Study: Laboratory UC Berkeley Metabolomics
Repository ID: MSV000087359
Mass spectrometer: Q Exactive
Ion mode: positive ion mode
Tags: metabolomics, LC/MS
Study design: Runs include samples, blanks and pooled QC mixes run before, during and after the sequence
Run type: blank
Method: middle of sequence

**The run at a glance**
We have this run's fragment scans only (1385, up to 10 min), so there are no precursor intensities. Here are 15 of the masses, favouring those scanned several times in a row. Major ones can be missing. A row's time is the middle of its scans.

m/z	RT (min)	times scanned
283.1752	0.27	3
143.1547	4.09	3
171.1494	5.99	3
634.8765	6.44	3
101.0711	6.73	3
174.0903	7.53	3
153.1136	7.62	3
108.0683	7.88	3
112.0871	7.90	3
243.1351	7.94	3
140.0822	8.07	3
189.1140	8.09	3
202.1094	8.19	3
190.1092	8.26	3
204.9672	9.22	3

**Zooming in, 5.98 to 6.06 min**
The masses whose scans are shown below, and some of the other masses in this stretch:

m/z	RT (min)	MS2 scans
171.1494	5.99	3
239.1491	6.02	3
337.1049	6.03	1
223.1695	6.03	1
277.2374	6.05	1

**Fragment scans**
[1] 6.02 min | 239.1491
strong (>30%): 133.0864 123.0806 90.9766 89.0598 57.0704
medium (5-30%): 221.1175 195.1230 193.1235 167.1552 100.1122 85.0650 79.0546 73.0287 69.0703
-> Likely pentaethylene glycol, OCCOCCOCCOCCOCCO (C10H22O6, [M+H]+). Class: Organooxygen compounds.
Fragment ions:
  57.0704: C4H9+
  69.0703: C5H9+
  73.0287: C3H5O2+
  79.0546: C6H7+
  85.0650: C5H9O+
  89.0598: C4H9O2+
  123.0806: C8H11O+
  133.0864: C6H13O3+
  195.1230: C8H19O5+ (C2H4O lost)
Chance of each structure for C10H22O6 [M+H]+:
  pentaethylene glycol, OCCOCCOCCOCCOCCO, p=81%
  none of these, p=19%

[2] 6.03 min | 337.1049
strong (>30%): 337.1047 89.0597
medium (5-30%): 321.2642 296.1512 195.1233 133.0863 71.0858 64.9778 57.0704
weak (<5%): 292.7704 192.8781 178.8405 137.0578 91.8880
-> The ion is C18H18NaO5+. This ion alone may not settle the call.

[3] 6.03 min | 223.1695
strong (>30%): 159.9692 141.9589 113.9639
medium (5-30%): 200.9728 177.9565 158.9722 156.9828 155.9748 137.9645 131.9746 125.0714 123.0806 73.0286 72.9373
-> C14H23O2+; most likely C14H22O2 as [M+H]+. No structure assigned. Some main peaks are unassigned, so the spectrum may be mixed.

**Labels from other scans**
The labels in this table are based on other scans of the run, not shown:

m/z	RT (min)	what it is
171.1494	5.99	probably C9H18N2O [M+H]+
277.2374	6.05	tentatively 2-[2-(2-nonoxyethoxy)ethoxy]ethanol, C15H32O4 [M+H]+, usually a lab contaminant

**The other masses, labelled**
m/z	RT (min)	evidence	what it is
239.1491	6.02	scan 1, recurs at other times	likely pentaethylene glycol, C10H22O6 [M+H]+, usually a lab contaminant (perhaps background, or a peak's tail)
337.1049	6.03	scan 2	probably C18H18NaO5+
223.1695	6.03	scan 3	probably C14H22O2 [M+H]+ (the spectrum may be mixed)